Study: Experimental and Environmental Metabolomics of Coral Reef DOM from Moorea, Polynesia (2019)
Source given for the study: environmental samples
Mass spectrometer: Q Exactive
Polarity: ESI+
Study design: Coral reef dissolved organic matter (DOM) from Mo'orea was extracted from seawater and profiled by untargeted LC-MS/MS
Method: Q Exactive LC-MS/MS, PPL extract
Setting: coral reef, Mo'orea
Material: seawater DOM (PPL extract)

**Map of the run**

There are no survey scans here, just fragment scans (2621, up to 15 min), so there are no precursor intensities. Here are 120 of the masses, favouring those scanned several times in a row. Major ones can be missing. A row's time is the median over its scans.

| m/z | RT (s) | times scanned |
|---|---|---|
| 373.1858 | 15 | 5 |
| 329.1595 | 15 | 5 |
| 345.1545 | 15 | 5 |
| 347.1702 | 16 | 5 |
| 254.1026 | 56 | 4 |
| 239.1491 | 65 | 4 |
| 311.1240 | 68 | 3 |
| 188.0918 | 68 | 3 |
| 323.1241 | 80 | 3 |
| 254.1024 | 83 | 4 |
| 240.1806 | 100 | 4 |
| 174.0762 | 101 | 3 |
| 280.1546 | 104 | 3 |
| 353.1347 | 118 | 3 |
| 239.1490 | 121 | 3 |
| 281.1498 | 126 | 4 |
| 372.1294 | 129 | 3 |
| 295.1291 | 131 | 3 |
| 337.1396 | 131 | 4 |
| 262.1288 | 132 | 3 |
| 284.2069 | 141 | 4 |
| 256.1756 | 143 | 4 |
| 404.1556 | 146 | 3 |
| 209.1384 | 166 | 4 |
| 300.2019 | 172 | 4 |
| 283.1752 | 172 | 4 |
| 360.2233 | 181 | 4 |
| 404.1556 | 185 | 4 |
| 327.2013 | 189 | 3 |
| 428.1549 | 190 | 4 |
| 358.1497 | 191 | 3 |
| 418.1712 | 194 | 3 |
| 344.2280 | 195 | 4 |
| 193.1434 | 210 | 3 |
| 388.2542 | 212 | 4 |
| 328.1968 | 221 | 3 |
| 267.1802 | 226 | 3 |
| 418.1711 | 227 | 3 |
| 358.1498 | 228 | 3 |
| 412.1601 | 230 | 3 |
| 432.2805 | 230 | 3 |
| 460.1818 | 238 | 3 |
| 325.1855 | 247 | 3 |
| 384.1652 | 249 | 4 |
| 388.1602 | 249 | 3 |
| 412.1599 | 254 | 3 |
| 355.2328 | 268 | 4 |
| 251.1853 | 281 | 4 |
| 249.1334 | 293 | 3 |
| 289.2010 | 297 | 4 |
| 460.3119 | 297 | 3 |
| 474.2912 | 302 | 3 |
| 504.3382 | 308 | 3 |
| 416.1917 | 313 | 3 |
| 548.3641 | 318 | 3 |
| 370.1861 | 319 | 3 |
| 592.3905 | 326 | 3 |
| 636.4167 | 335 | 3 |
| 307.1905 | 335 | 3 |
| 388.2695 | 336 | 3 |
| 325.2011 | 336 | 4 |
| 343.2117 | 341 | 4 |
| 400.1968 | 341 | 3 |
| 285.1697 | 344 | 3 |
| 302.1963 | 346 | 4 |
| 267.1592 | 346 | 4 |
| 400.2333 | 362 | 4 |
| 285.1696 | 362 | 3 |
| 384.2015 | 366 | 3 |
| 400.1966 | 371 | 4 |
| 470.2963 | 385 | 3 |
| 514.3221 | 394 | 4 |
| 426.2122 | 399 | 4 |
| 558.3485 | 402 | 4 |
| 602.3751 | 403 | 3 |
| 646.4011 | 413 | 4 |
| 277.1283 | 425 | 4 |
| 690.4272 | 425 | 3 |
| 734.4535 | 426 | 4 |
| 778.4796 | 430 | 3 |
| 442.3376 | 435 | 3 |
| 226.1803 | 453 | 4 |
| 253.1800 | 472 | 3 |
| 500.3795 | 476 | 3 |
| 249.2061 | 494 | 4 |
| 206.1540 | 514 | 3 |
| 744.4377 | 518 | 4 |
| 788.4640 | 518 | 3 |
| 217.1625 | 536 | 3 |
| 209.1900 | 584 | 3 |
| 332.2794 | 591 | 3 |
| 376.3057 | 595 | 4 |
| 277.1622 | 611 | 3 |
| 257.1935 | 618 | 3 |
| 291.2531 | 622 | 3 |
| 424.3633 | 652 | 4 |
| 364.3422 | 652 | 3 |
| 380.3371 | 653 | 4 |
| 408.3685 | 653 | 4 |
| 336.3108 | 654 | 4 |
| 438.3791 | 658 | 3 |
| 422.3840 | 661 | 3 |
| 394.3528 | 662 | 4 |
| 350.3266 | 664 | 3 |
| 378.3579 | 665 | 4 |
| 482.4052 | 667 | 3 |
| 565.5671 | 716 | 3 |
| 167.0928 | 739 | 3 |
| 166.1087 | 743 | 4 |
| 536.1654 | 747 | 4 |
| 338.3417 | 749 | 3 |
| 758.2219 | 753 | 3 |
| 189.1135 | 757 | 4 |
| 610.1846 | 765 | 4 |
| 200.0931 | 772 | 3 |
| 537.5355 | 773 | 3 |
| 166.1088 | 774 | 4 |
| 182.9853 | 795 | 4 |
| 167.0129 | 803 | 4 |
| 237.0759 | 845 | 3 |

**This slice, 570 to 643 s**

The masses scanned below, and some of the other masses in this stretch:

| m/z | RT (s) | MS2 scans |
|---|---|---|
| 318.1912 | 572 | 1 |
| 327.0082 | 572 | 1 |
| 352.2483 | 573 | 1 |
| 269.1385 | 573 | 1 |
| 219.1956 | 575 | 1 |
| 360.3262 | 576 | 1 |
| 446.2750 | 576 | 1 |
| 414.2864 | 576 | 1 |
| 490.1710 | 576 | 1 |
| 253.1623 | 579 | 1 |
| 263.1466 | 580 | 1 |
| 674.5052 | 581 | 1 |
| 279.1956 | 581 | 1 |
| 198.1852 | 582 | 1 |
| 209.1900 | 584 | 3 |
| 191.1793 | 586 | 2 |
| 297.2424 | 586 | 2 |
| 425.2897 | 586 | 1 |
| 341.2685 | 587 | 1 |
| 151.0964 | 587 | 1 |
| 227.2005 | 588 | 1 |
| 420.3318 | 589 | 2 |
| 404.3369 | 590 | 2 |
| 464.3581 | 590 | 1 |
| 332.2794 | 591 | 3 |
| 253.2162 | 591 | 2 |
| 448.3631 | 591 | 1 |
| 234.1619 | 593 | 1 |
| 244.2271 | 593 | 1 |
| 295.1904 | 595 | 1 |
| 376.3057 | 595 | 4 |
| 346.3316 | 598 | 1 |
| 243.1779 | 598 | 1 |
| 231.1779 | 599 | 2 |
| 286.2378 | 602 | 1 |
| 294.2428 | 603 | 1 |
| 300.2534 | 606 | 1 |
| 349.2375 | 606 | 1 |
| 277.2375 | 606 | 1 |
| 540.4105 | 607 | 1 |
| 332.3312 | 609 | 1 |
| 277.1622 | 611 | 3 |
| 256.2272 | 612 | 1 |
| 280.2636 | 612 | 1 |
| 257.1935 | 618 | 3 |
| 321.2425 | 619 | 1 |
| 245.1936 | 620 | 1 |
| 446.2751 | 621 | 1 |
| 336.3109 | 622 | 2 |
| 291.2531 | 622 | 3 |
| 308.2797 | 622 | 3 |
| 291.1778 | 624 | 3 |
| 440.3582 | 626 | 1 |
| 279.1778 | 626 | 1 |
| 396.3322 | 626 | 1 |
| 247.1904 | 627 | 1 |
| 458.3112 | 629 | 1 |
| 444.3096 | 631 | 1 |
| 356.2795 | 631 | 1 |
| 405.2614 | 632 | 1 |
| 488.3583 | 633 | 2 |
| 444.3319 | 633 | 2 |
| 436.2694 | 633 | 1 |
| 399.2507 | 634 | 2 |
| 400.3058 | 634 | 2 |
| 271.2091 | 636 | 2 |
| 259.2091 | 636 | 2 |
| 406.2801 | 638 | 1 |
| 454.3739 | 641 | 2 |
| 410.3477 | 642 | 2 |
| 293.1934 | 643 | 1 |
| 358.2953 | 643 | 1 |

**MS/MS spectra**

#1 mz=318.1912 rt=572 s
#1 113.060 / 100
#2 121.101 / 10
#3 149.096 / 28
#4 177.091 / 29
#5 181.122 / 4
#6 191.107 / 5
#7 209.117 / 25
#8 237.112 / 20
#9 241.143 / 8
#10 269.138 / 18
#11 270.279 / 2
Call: C15H28NO6+; most likely C15H24O6 as [M+NH4]+. No structure assigned. (p = 0.96).
Annotated peaks:
  m/z 269.138 C14H21O5+
  m/z 241.143 C13H21O4+ (loss of C2H7NO2)
  m/z 237.112 C13H17O4+
  m/z 209.117 C12H17O3+
  m/z 191.107 C12H15O2+
  m/z 149.096 C10H13O+
  m/z 121.101 C9H13+
  m/z 113.060 C6H9O2+

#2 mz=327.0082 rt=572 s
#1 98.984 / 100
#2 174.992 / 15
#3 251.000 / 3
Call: Tentative composition C9H19Cl3O4P+. (p = 0.80).
Ranked candidates for C9H18Cl3O4P [M+H]+:
  Tris(2-chloropropyl) phosphate, CC(Cl)COP(=O)(OCC(C)Cl)OCC(C)Cl, p=39%
  Tris(1-chloro-2-propyl)phosphate, CC(CCl)OP(=O)(OC(C)CCl)OC(C)CCl, p=17%
  bis(1-chloropropan-2-yl) 2-chloropropyl phosphate, CC(Cl)COP(=O)(OC(C)CCl)OC(C)CCl, p=6%
  1-chloropropan-2-yl bis(2-chloropropyl) phosphate, CC(Cl)COP(=O)(OCC(C)Cl)OC(C)CCl, p=4%
  Tris(3-chloropropyl) phosphate, O=P(OCCCCl)(OCCCCl)OCCCCl, p=4%
  something else, p=30%

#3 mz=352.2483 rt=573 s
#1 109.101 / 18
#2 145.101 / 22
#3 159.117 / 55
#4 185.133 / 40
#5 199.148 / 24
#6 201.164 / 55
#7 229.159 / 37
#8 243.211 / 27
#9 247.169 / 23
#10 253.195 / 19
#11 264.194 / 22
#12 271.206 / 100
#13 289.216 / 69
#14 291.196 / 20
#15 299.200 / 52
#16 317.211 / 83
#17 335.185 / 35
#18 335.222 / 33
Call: C20H34NO4+; most likely C20H30O4 as [M+NH4]+. No structure assigned. (p = 0.98).
Annotated peaks:
  m/z 335.222 C20H31O4+ (loss of NH3)
  m/z 317.211 C20H29O3+ (loss of H2O + NH3)
  m/z 299.200 C20H27O2+ (loss of 2 H2O + NH3)
  m/z 291.196 C18H27O3+ (loss of C2H7NO)
  m/z 289.216 C19H29O2+ (loss of CH5NO2)
  m/z 271.206 C19H27O+
  m/z 253.195 C19H25+
  m/z 247.169 C16H23O2+
  m/z 243.211 C18H27+
  m/z 201.164 C15H21+
  m/z 185.133 C14H17+
  m/z 159.117 C12H15+
  m/z 145.101 C11H13+
  m/z 109.101 C8H13+

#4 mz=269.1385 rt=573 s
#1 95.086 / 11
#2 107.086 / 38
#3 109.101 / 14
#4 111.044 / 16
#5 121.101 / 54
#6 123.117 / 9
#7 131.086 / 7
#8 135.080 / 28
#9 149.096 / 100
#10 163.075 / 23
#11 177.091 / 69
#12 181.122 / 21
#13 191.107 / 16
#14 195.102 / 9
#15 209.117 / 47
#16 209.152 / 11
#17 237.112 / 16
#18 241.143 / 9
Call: Ion formula C14H21O5+; adduct and structure open. (p = 1.00).
Annotated peaks:
  m/z 241.143 C13H21O4+ (loss of CO)
  m/z 237.112 C13H17O4+ (loss of CH4O)
  m/z 209.117 C12H17O3+ (loss of C2H4O2)
  m/z 195.102 C11H15O3+ (loss of C3H6O2)
  m/z 191.107 C12H15O2+ (loss of C2H6O3)
  m/z 181.122 C11H17O2+ (loss of C3H4O3)
  m/z 177.091 C11H13O2+ (loss of C3H8O3)
  m/z 163.075 C10H11O2+
  m/z 149.096 C10H13O+
  m/z 135.080 C9H11O+
  m/z 131.086 C10H11+
  m/z 123.117 C9H15+
  m/z 121.101 C9H13+
  m/z 111.044 C6H7O2+
  m/z 109.101 C8H13+
  m/z 107.086 C8H11+
  m/z 95.086 C7H11+

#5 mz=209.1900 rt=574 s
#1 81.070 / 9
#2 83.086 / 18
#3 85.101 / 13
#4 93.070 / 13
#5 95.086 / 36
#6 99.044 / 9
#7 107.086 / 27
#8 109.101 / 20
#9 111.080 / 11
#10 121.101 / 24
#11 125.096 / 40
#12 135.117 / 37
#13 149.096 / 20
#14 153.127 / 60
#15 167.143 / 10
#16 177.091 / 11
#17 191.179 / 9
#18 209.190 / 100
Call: Ion formula C14H25O+; adduct and structure open. (p = 1.00).
Annotated peaks:
  m/z 209.190 C14H25O+ precursor
  m/z 191.179 C14H23+ (loss of H2O)
  m/z 167.143 C11H19O+ (loss of C3H6)
  m/z 153.127 C10H17O+ (loss of C4H8)
  m/z 135.117 C10H15+ (loss of C4H10O)
  m/z 125.096 C8H13O+ (loss of C6H12)
  m/z 121.101 C9H13+ (loss of C5H12O)
  m/z 111.080 C7H11O+ (loss of C7H14)
  m/z 109.101 C8H13+
  m/z 107.086 C8H11+
  m/z 95.086 C7H11+
  m/z 93.070 C7H9+
  m/z 85.101 C6H13+
  m/z 83.086 C6H11+
  m/z 81.070 C6H9+

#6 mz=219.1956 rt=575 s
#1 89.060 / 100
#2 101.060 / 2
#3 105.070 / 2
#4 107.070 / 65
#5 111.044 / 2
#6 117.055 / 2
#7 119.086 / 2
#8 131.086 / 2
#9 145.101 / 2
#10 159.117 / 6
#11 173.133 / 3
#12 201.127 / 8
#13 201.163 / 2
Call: C12H27O3+; most likely C12H26O3 as [M+H]+. No structure assigned. (p = 0.94).
Annotated peaks:
  m/z 107.070 C4H11O3+

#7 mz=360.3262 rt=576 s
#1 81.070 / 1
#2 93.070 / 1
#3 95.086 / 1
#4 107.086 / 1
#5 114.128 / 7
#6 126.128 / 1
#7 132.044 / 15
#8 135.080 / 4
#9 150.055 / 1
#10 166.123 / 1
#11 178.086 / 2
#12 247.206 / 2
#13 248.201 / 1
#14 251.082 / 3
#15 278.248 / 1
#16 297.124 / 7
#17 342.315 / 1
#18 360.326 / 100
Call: Tentative composition C24H42NO+.

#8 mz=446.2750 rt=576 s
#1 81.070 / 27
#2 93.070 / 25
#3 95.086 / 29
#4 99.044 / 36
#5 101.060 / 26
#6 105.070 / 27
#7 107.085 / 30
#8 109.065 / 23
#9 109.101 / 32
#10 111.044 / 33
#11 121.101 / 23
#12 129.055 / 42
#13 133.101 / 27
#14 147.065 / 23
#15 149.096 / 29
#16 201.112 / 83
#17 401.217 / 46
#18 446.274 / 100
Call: C22H40NO8+; most likely C22H36O8 as [M+NH4]+. No structure assigned. (p = 0.83).
Annotated peaks:
  m/z 446.274 C22H40NO8+ precursor
  m/z 401.217 C20H33O8+ (loss of C2H7N)
  m/z 201.112 C10H17O4+
  m/z 149.096 C10H13O+
  m/z 147.065 C6H11O4+
  m/z 133.101 C10H13+
  m/z 129.055 C6H9O3+
  m/z 121.101 C9H13+
  m/z 111.044 C6H7O2+
  m/z 109.101 C8H13+
  m/z 109.065 C7H9O+
  m/z 107.085 C8H11+
  m/z 105.070 C8H9+
  m/z 101.060 C5H9O2+
  m/z 99.044 C5H7O2+
  m/z 95.086 C7H11+
  m/z 93.070 C7H9+
  m/z 81.070 C6H9+

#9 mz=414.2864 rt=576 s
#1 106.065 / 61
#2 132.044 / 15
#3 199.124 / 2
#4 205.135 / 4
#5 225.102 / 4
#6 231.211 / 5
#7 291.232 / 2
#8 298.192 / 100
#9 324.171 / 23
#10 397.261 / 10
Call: C23H36N5O2+; most likely C23H32N4O2 as [M+NH4]+. No structure assigned. (p = 0.97). Class: Benzene and substituted derivatives.
Annotated peaks:
  m/z 397.261 C23H33N4O2+ (loss of NH3)
  m/z 298.192 C18H24N3O+
  m/z 231.211 C17H27+
  m/z 132.044 C8H6NO+
  m/z 106.065 C7H8N+
Ranked candidates for C23H32N4O2 [M+NH4]+:
  CCCCNC(=O)Nc1ccc(Cc2ccc(NC(=O)NCCCC)cc2)cc1, p=47%
  CC(C)CNC(=O)Nc1ccc(Cc2ccc(NC(=O)NCC(C)C)cc2)cc1, p=16%
  something else, p=37%

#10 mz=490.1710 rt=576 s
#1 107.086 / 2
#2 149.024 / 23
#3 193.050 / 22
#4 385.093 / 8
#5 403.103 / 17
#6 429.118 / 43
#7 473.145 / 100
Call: [M+NH4]+ of C24H24O10; a weak lead is O=C1OCCOCCOC(=O)c2ccc(cc2)C(=O)OCCOCCOC(=O)c2ccc1cc2 or something close to it. (p = 0.51). Class: Carboxylic acids and derivatives.
Annotated peaks:
  m/z 473.145 C24H25O10+ (loss of NH3)
  m/z 429.118 C22H21O9+ (loss of C2H7NO)
  m/z 403.103 C20H19O9+ (loss of C4H9NO)
  m/z 385.093 C20H17O8+
  m/z 193.050 C10H9O4+
  m/z 149.024 C8H5O3+
Ranked candidates for C24H24O10 [M+NH4]+:
  O=C1OCCOCCOC(=O)c2ccc(cc2)C(=O)OCCOCCOC(=O)c2ccc1cc2, p=18%
  O=C1OCCOCCOC(=O)c2cccc(c2)C(=O)OCCOCCOC(=O)c2cccc1c2, p=4%
  something else, p=78%

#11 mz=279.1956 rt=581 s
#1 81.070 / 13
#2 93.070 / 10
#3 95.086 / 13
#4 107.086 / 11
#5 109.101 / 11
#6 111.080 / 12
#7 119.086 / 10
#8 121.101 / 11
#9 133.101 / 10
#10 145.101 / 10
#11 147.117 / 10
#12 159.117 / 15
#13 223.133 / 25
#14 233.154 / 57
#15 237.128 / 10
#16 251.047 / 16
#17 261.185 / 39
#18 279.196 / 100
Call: C17H27O3+; most likely C17H26O3 as [M+H]+. No structure assigned. (p = 0.86).
Annotated peaks:
  m/z 279.196 C17H27O3+ precursor
  m/z 261.185 C17H25O2+ (loss of H2O)
  m/z 233.154 C15H21O2+ (loss of C2H6O)
  m/z 223.133 C13H19O3+ (loss of C4H8)
  m/z 159.117 C12H15+
  m/z 147.117 C11H15+
  m/z 145.101 C11H13+
  m/z 133.101 C10H13+
  m/z 121.101 C9H13+
  m/z 119.086 C9H11+
  m/z 111.080 C7H11O+
  m/z 109.101 C8H13+
  m/z 107.086 C8H11+
  m/z 95.086 C7H11+
  m/z 93.070 C7H9+
  m/z 81.070 C6H9+

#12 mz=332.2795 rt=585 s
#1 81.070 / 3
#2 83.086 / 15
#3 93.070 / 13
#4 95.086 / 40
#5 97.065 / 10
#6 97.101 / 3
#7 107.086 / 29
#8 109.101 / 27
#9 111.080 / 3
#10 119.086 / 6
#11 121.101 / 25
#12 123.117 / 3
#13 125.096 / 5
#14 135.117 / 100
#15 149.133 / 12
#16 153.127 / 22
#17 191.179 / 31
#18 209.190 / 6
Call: C18H38NO4+; most likely C18H34O4 as [M+NH4]+. No structure assigned. (p = 0.89).
Annotated peaks:
  m/z 153.127 C10H17O+
  m/z 149.133 C11H17+
  m/z 135.117 C10H15+
  m/z 125.096 C8H13O+
  m/z 121.101 C9H13+
  m/z 119.086 C9H11+
  m/z 109.101 C8H13+
  m/z 107.086 C8H11+
  m/z 97.065 C6H9O+
  m/z 95.086 C7H11+
  m/z 93.070 C7H9+
  m/z 83.086 C6H11+
Ranked candidates for C18H34O4 [M+NH4]+:
  CC(C)CC(C)(C#CC(C)(CC(C)C)OCCO)OCCO, p=29%
  something else, p=71%

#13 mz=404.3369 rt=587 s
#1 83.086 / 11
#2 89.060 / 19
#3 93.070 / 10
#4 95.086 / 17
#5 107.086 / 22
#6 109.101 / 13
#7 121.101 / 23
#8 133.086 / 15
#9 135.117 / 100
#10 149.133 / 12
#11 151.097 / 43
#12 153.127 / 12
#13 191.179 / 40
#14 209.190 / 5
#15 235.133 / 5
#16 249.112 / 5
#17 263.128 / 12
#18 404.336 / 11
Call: Candidate ion formulas, none certain: C22H46NO5+, score 0.69. If right, neutral C22H42O5, [M+NH4]+. Under C22H46NO5+: fragments: 209.190 C14H25O+, 191.179 C14H23+, 153.127 C10H17O+, 151.097 C6H15O4+, 149.133 C11H17+, 135.117 C10H15+, 121.101 C9H13+, 109.101 C8H13+, 107.086 C8H11+, 95.086 C7H11+, 93.070 C7H9+, 83.086 C6H11+.

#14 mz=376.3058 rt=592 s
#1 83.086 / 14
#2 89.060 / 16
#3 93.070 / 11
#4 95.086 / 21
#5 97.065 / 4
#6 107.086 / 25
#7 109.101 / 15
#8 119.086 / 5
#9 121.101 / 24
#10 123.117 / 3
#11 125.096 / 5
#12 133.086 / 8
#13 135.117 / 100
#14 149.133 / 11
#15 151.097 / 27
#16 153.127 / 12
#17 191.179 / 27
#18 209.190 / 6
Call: C20H42NO5+; most likely C20H38O5 as [M+NH4]+. No structure assigned. (p = 0.89).
Annotated peaks:
  m/z 191.179 C14H23+
  m/z 153.127 C10H17O+
  m/z 151.097 C6H15O4+
  m/z 149.133 C11H17+
  m/z 135.117 C10H15+
  m/z 125.096 C8H13O+
  m/z 121.101 C9H13+
  m/z 119.086 C9H11+
  m/z 109.101 C8H13+
  m/z 107.086 C8H11+
  m/z 97.065 C6H9O+
  m/z 95.086 C7H11+
  m/z 93.070 C7H9+
  m/z 83.086 C6H11+

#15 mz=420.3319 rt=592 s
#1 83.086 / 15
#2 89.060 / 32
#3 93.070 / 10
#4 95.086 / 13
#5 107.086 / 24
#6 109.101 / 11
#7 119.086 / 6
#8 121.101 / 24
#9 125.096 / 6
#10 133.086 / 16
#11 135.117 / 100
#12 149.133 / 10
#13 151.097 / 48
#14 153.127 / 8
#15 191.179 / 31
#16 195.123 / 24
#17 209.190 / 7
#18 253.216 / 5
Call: C22H46NO6+; most likely C22H42O6 as [M+NH4]+. No structure assigned. (p = 0.90).
Annotated peaks:
  m/z 209.190 C14H25O+
  m/z 195.123 C8H19O5+
  m/z 191.179 C14H23+
  m/z 153.127 C10H17O+
  m/z 151.097 C6H15O4+
  m/z 149.133 C11H17+
  m/z 135.117 C10H15+
  m/z 125.096 C8H13O+
  m/z 121.101 C9H13+
  m/z 119.086 C9H11+
  m/z 109.101 C8H13+
  m/z 107.086 C8H11+
  m/z 95.086 C7H11+
  m/z 93.070 C7H9+
  m/z 83.086 C6H11+

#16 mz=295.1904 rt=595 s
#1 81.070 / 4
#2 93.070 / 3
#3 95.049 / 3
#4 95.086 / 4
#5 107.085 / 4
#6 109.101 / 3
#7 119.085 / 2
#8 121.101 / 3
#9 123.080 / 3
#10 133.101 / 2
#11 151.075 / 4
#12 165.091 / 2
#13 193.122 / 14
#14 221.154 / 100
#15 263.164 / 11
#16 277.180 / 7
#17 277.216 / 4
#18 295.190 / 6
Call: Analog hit: Methyl jasmonate | CCC=CCC1C(=O)CCC1CC(=O)OC | [M+H]+ | delta +70.0419 | +C4H6O. 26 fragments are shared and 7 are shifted. Likely C17H26O4, observed as [M+H]+. The formula is firmer than the structure.
Annotated peaks:
  m/z 295.190 C17H27O4+ precursor
  m/z 277.180 C17H25O3+ (loss of H2O)
  m/z 263.164 C16H23O3+ (loss of CH4O)
  m/z 221.154 C14H21O2+ (loss of C3H6O2)
  m/z 193.122 C12H17O2+
  m/z 165.091 C10H13O2+
  m/z 151.075 C9H11O2+
  m/z 133.101 C10H13+
  m/z 123.080 C8H11O+
  m/z 121.101 C9H13+
  m/z 119.085 C9H11+
  m/z 109.101 C8H13+
  m/z 107.085 C8H11+
  m/z 95.086 C7H11+
  m/z 95.049 C6H7O+
  m/z 93.070 C7H9+
  m/z 81.070 C6H9+

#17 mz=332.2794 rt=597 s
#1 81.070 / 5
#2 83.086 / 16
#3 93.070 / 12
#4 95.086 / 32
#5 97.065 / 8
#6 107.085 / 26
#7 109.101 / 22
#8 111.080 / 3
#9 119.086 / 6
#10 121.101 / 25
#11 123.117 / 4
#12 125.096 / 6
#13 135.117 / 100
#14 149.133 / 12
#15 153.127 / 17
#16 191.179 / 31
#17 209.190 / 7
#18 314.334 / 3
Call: C18H38NO4+; most likely C18H34O4 as [M+NH4]+. No structure assigned. (p = 0.89).
Annotated peaks:
  m/z 153.127 C10H17O+
  m/z 149.133 C11H17+
  m/z 135.117 C10H15+
  m/z 125.096 C8H13O+
  m/z 123.117 C9H15+
  m/z 121.101 C9H13+
  m/z 119.086 C9H11+
  m/z 109.101 C8H13+
  m/z 107.085 C8H11+
  m/z 97.065 C6H9O+
  m/z 95.086 C7H11+
  m/z 93.070 C7H9+
  m/z 83.086 C6H11+
  m/z 81.070 C6H9+
Ranked candidates for C18H34O4 [M+NH4]+:
  CC(C)CC(C)(C#CC(C)(CC(C)C)OCCO)OCCO, p=29%
  something else, p=71%

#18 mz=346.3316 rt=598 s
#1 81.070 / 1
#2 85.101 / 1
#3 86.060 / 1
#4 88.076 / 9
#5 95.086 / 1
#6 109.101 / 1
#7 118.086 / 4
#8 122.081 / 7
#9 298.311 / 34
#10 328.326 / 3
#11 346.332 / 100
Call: Ion formula C20H44NO3+; adduct and structure open. (p = 1.00). Class: Organonitrogen compounds.
Annotated peaks:
  m/z 346.332 C20H44NO3+ precursor
  m/z 298.311 C19H40NO+ (loss of CH4O2)
  m/z 122.081 C4H12NO3+
  m/z 118.086 C5H12NO2+
  m/z 88.076 C4H10NO+

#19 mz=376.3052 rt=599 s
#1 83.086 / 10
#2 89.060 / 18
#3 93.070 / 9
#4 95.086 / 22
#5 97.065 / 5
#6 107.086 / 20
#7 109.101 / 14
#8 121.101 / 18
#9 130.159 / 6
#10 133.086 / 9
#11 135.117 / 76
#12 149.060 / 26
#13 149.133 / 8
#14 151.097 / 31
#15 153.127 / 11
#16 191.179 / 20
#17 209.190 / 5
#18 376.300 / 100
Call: Candidate ion formulas, none certain: C20H42NO5+, score 0.60. Under C20H42NO5+: peaks explained: 191.179 C14H23+, 153.127 C10H17O+, 151.097 C6H15O4+, 149.133 C11H17+, 149.060 C9H9O2+, 135.117 C10H15+, 121.101 C9H13+, 109.101 C8H13+, 107.086 C8H11+, 97.065 C6H9O+, 95.086 C7H11+, 93.070 C7H9+, 83.086 C6H11+.

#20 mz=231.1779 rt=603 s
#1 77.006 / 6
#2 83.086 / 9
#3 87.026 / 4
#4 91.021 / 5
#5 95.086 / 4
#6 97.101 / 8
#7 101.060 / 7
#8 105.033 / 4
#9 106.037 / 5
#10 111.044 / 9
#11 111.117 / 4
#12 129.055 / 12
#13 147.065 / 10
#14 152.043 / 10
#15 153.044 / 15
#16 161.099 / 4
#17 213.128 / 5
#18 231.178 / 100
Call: Tentative composition C13H27OS+.

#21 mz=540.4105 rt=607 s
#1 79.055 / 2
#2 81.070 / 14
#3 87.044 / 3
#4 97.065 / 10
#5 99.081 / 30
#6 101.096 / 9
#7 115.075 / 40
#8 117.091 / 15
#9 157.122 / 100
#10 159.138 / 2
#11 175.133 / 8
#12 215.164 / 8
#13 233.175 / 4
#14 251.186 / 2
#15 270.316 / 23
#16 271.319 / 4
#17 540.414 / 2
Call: Ion formula C27H58NO9+; adduct and structure open. (p = 0.99). Class: Organooxygen compounds.
Annotated peaks:
  m/z 540.414 C27H58NO9+ precursor
  m/z 270.316 C18H40N+
  m/z 233.175 C12H25O4+
  m/z 215.164 C12H23O3+
  m/z 175.133 C9H19O3+
  m/z 157.122 C9H17O2+
  m/z 117.091 C6H13O2+
  m/z 115.075 C6H11O2+
  m/z 101.096 C6H13O+
  m/z 99.081 C6H11O+
  m/z 97.065 C6H9O+
  m/z 81.070 C6H9+

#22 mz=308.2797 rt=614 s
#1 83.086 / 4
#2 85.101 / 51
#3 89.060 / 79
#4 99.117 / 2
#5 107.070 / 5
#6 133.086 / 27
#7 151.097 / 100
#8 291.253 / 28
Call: [M+NH4]+ of C16H34O4; a weak lead is 2-[2-(2-decoxyethoxy)ethoxy]ethanol, CCCCCCCCCCOCCOCCOCCO or something close to it. (p = 0.56). Class: Organooxygen compounds.
Annotated peaks:
  m/z 291.253 C16H35O4+ (loss of NH3)
  m/z 151.097 C6H15O4+
  m/z 107.070 C4H11O3+
  m/z 85.101 C6H13+

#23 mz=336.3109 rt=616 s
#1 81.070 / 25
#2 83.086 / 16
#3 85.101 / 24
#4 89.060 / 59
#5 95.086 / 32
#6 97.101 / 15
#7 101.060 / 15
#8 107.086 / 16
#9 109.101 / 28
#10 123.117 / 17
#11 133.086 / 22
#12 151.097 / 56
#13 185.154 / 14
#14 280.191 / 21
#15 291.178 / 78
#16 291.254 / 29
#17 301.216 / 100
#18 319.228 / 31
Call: Ion formula C18H42NO4+; adduct and structure open. (p = 0.91).
Annotated peaks:
  m/z 291.254 C16H35O4+ (loss of C2H7N)
  m/z 151.097 C6H15O4+
  m/z 123.117 C9H15+
  m/z 109.101 C8H13+
  m/z 107.086 C8H11+
  m/z 101.060 C5H9O2+
  m/z 97.101 C7H13+
  m/z 95.086 C7H11+
  m/z 85.101 C6H13+
  m/z 83.086 C6H11+
  m/z 81.070 C6H9+

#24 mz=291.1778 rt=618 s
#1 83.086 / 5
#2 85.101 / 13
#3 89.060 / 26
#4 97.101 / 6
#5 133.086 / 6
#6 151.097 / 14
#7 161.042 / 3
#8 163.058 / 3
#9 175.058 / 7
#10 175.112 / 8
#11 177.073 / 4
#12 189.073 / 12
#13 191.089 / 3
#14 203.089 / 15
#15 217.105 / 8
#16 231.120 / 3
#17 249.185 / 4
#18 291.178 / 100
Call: Tentative composition C18H27OS+. A better scan would help confirm this. (p = 0.88).
Annotated peaks:
  m/z 291.178 C18H27OS+ precursor
  m/z 231.120 C15H19S+ (loss of C3H8O)
  m/z 217.105 C14H17S+ (loss of C4H10O)
  m/z 203.089 C13H15S+ (loss of C5H12O)
  m/z 191.089 C12H15S+
  m/z 189.073 C12H13S+
  m/z 177.073 C11H13S+
  m/z 175.112 C12H15O+
  m/z 175.058 C11H11S+
  m/z 163.058 C10H11S+
  m/z 161.042 C10H9S+
  m/z 97.101 C7H13+
  m/z 85.101 C6H13+
  m/z 83.086 C6H11+

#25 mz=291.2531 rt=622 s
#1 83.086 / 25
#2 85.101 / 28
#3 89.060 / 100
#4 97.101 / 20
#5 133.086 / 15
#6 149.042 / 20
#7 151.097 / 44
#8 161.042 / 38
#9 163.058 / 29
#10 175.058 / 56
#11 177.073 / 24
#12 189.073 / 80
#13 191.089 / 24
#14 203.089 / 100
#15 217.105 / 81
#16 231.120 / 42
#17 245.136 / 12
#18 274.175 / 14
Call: Appears at about the same time as scan 22, and together they fit one molecule, C16H34O4, as [M+NH4]+ there and [M+H]+ here. That would make the ion C16H35O4+.

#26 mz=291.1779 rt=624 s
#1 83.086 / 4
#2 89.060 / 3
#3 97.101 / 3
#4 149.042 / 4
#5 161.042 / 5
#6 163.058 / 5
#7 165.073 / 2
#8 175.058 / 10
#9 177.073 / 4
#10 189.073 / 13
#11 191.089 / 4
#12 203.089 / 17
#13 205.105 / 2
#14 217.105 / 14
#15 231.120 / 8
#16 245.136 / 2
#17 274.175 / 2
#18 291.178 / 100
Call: Tentative composition C18H27OS+. (p = 0.90).
Annotated peaks:
  m/z 291.178 C18H27OS+ precursor
  m/z 274.175 C18H26S+•
  m/z 245.136 C16H21S+ (loss of C2H6O)
  m/z 231.120 C15H19S+ (loss of C3H8O)
  m/z 217.105 C14H17S+ (loss of C4H10O)
  m/z 205.105 C13H17S+ (loss of C5H10O)
  m/z 203.089 C13H15S+ (loss of C5H12O)
  m/z 191.089 C12H15S+
  m/z 189.073 C12H13S+
  m/z 177.073 C11H13S+
  m/z 175.058 C11H11S+
  m/z 165.073 C10H13S+
  m/z 163.058 C10H11S+
  m/z 161.042 C10H9S+
  m/z 149.042 C9H9S+
  m/z 97.101 C7H13+
  m/z 83.086 C6H11+

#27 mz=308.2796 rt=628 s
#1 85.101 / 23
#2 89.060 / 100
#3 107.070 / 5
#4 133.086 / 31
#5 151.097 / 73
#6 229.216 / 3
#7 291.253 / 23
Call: [M+NH4]+ of C16H34O4; a weak lead is 2-[2-(2-decoxyethoxy)ethoxy]ethanol, CCCCCCCCCCOCCOCCOCCO or something close to it. (p = 0.56). Class: Organooxygen compounds.
Annotated peaks:
  m/z 291.253 C16H35O4+ (loss of NH3)
  m/z 151.097 C6H15O4+
  m/z 107.070 C4H11O3+
  m/z 85.101 C6H13+

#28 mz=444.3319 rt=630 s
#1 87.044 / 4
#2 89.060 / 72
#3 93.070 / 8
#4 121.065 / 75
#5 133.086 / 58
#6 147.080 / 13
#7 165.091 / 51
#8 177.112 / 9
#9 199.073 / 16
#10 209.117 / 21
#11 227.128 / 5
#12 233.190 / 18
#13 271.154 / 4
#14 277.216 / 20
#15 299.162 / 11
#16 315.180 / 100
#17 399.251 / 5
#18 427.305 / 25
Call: Likely CC(C)(C)CC(C)(C)c1ccc(OCCOCCOCCOCCOCCO)cc1 (C24H42O6, [M+NH4]+). (p = 0.76). Class: Benzene and substituted derivatives.
Annotated peaks:
  m/z 427.305 C24H43O6+ (loss of NH3)
  m/z 315.180 C16H27O6+
  m/z 271.154 C14H23O5+
  m/z 233.190 C16H25O+
  m/z 227.128 C12H19O4+
  m/z 209.117 C12H17O3+
  m/z 165.091 C10H13O2+
  m/z 147.080 C10H11O+
  m/z 121.065 C8H9O+
  m/z 93.070 C7H9+
Ranked candidates for C24H42O6 [M+NH4]+:
  CC(C)(C)CC(C)(C)c1ccc(OCCOCCOCCOCCOCCO)cc1, p=76%
  something else, p=24%

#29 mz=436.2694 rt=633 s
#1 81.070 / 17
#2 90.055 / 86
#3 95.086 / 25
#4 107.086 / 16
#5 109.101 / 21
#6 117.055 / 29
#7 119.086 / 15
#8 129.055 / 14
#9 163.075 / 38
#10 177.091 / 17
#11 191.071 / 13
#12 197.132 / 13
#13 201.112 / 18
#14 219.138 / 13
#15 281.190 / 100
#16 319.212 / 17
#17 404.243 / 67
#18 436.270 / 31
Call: Tentative composition C24H38NO6+. (p = 0.63).
Annotated peaks:
  m/z 436.270 C24H38NO6+ precursor
  m/z 404.243 C23H34NO5+ (loss of CH4O)
  m/z 319.212 C16H31O6+
  m/z 219.138 C14H19O2+
  m/z 201.112 C10H17O4+
  m/z 197.132 C15H17+
  m/z 191.071 C11H11O3+
  m/z 177.091 C11H13O2+
  m/z 163.075 C10H11O2+
  m/z 129.055 C6H9O3+
  m/z 119.086 C9H11+
  m/z 117.055 C5H9O3+
  m/z 109.101 C8H13+
  m/z 107.086 C8H11+
  m/z 95.086 C7H11+
  m/z 81.070 C6H9+

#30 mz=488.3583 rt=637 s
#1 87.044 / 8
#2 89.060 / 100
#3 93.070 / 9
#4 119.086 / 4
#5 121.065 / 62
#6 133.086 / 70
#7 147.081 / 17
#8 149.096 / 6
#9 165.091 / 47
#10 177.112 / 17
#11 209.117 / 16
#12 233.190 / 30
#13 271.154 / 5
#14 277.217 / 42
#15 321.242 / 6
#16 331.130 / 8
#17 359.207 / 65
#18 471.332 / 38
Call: Likely CC(C)(C)CC(C)(C)c1ccc(OCCOCCOCCOCCOCCOCCO)cc1 (C26H46O7, [M+NH4]+). (p = 0.77). Class: Benzene and substituted derivatives.
Annotated peaks:
  m/z 471.332 C26H47O7+ (loss of NH3)
  m/z 359.207 C18H31O7+
  m/z 271.154 C14H23O5+
  m/z 233.190 C16H25O+
  m/z 209.117 C12H17O3+
  m/z 165.091 C10H13O2+
  m/z 149.096 C10H13O+
  m/z 147.081 C10H11O+
  m/z 121.065 C8H9O+
  m/z 119.086 C9H11+
  m/z 93.070 C7H9+
  m/z 87.044 C4H7O2+
Ranked candidates for C26H46O7 [M+NH4]+:
  CC(C)(C)CC(C)(C)c1ccc(OCCOCCOCCOCCOCCOCCO)cc1, p=77%
  something else, p=23%

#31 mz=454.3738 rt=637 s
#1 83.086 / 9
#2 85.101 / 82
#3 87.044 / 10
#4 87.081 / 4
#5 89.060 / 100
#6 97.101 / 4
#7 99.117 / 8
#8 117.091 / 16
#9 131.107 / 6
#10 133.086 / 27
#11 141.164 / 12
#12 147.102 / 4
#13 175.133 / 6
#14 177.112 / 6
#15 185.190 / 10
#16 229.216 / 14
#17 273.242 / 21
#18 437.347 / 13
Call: [M+NH4]+ of C23H48O7; a weak lead is CCCCCCCCCCCOCCOCCOCCOCCOCCOCCO or something close to it. (p = 0.51). Class: Organooxygen compounds.
Annotated peaks:
  m/z 437.347 C23H49O7+ (loss of NH3)
  m/z 229.216 C14H29O2+
  m/z 185.190 C12H25O+
  m/z 177.112 C8H17O4+
  m/z 175.133 C9H19O3+
  m/z 147.102 C7H15O3+
  m/z 141.164 C10H21+
  m/z 133.086 C6H13O3+
  m/z 131.107 C7H15O2+
  m/z 117.091 C6H13O2+
  m/z 99.117 C7H15+
  m/z 89.060 C4H9O2+
  m/z 87.044 C4H7O2+
  m/z 85.101 C6H13+
  m/z 83.086 C6H11+

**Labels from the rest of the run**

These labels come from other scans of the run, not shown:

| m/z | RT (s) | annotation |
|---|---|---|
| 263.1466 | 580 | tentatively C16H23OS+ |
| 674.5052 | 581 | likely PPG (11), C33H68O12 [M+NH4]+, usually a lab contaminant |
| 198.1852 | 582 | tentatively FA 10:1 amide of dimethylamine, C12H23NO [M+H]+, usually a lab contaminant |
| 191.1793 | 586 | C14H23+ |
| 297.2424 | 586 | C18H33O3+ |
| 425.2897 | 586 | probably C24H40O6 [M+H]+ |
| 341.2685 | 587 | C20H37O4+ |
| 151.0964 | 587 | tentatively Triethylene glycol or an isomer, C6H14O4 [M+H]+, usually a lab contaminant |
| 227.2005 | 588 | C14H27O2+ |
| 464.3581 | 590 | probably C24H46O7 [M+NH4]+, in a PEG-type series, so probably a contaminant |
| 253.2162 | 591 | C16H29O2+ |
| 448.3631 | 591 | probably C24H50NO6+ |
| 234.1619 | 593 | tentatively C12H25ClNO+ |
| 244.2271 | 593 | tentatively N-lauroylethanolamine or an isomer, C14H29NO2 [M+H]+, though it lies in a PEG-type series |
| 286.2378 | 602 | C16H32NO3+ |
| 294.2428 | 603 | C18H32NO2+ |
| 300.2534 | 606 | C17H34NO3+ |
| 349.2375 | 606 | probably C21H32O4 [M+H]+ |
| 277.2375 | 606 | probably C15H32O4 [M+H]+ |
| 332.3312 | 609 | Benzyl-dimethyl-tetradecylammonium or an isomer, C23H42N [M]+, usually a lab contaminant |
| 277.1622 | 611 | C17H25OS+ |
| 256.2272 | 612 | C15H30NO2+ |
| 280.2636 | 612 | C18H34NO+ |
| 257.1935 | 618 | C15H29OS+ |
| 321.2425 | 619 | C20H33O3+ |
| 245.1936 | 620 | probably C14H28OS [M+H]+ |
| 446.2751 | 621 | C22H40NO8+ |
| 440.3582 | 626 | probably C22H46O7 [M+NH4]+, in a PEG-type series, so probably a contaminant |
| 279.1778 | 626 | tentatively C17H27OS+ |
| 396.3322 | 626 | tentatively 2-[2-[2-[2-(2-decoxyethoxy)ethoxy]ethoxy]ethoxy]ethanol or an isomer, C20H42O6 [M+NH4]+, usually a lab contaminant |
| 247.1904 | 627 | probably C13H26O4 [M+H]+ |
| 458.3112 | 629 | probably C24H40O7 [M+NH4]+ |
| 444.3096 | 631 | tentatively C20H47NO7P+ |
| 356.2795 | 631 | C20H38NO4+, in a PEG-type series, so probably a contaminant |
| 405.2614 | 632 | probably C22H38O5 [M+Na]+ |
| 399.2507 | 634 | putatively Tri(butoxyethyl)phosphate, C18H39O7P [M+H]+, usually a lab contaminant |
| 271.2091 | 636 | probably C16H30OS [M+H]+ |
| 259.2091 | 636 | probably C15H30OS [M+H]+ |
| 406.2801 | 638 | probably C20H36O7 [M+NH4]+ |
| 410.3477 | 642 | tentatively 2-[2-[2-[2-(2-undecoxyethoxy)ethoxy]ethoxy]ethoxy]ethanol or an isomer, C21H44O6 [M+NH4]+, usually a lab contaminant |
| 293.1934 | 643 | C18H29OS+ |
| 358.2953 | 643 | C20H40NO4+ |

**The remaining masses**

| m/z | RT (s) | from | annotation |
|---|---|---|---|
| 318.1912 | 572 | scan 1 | probably C15H24O6 [M+NH4]+ |
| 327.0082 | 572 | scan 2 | tentatively C9H19Cl3O4P+ |
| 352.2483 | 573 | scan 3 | probably C20H30O4 [M+NH4]+ |
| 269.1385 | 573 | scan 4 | C14H21O5+ |
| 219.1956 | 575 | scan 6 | probably C12H26O3 [M+H]+ |
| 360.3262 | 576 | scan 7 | tentatively C24H42NO+ |
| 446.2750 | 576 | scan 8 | probably C22H36O8 [M+NH4]+ |
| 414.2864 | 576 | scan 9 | probably C23H32N4O2 [M+NH4]+ |
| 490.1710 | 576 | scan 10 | tentatively O=C1OCCOCCOC(=O)c2ccc(cc2)C(=O)OCCOCCOC(=O)c2ccc1cc2 or an isomer, C24H24O10 [M+NH4]+, usually a lab contaminant |
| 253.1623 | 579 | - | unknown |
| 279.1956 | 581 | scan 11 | probably C17H26O3 [M+H]+ |
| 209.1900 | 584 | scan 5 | C14H25O+ |
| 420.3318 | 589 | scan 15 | probably C22H42O6 [M+NH4]+, in a PEG-type series, so probably a contaminant |
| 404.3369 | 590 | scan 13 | unknown |
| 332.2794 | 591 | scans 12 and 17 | probably C18H34O4 [M+NH4]+, in a PEG-type series, so probably a contaminant |
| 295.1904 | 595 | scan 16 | probably C17H26O4 [M+H]+ |
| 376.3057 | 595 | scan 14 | probably C20H38O5 [M+NH4]+, in a PEG-type series, so probably a contaminant |
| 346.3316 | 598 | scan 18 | C20H44NO3+ |
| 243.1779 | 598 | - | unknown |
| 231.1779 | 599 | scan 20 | tentatively C13H27OS+ |
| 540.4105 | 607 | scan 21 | C27H58NO9+ |
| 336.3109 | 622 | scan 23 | C18H42NO4+, in a PEG-type series, so probably a contaminant |
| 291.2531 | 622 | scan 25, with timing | probably [M+H]+ of the molecule that gives 308.2797 (tentatively 2-[2-(2-decoxyethoxy)ethoxy]ethanol or an isomer), usually a lab contaminant |
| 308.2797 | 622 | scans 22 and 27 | tentatively 2-[2-(2-decoxyethoxy)ethoxy]ethanol or an isomer, C16H34O4 [M+NH4]+, usually a lab contaminant |
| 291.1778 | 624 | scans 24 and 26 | tentatively C18H27OS+ |
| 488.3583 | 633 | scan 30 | likely CC(C)(C)CC(C)(C)c1ccc(OCCOCCOCCOCCOCCOCCO)cc1, C26H46O7 [M+NH4]+, usually a lab contaminant |
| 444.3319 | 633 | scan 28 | likely CC(C)(C)CC(C)(C)c1ccc(OCCOCCOCCOCCOCCO)cc1, C24H42O6 [M+NH4]+, usually a lab contaminant |
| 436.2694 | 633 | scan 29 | tentatively C24H38NO6+ |
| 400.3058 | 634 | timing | probably [M+NH4]+ of the molecule that gives 405.2614 (C22H38O5) |
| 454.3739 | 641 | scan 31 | tentatively CCCCCCCCCCCOCCOCCOCCOCCOCCOCCO or an isomer, C23H48O7 [M+NH4]+, usually a lab contaminant |

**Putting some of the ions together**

- At 622 s, 2 masses probably come from one molecule, tentatively 2-[2-(2-decoxyethoxy)ethoxy]ethanol or an isomer (C16H34O4), usually a lab contaminant: 308.2797 [M+NH4]+ and 291.2531 [M+H]+.
- At 632 s, 2 masses probably come from one molecule, C22H38O5: 405.2614 [M+Na]+ and 400.3058 [M+NH4]+.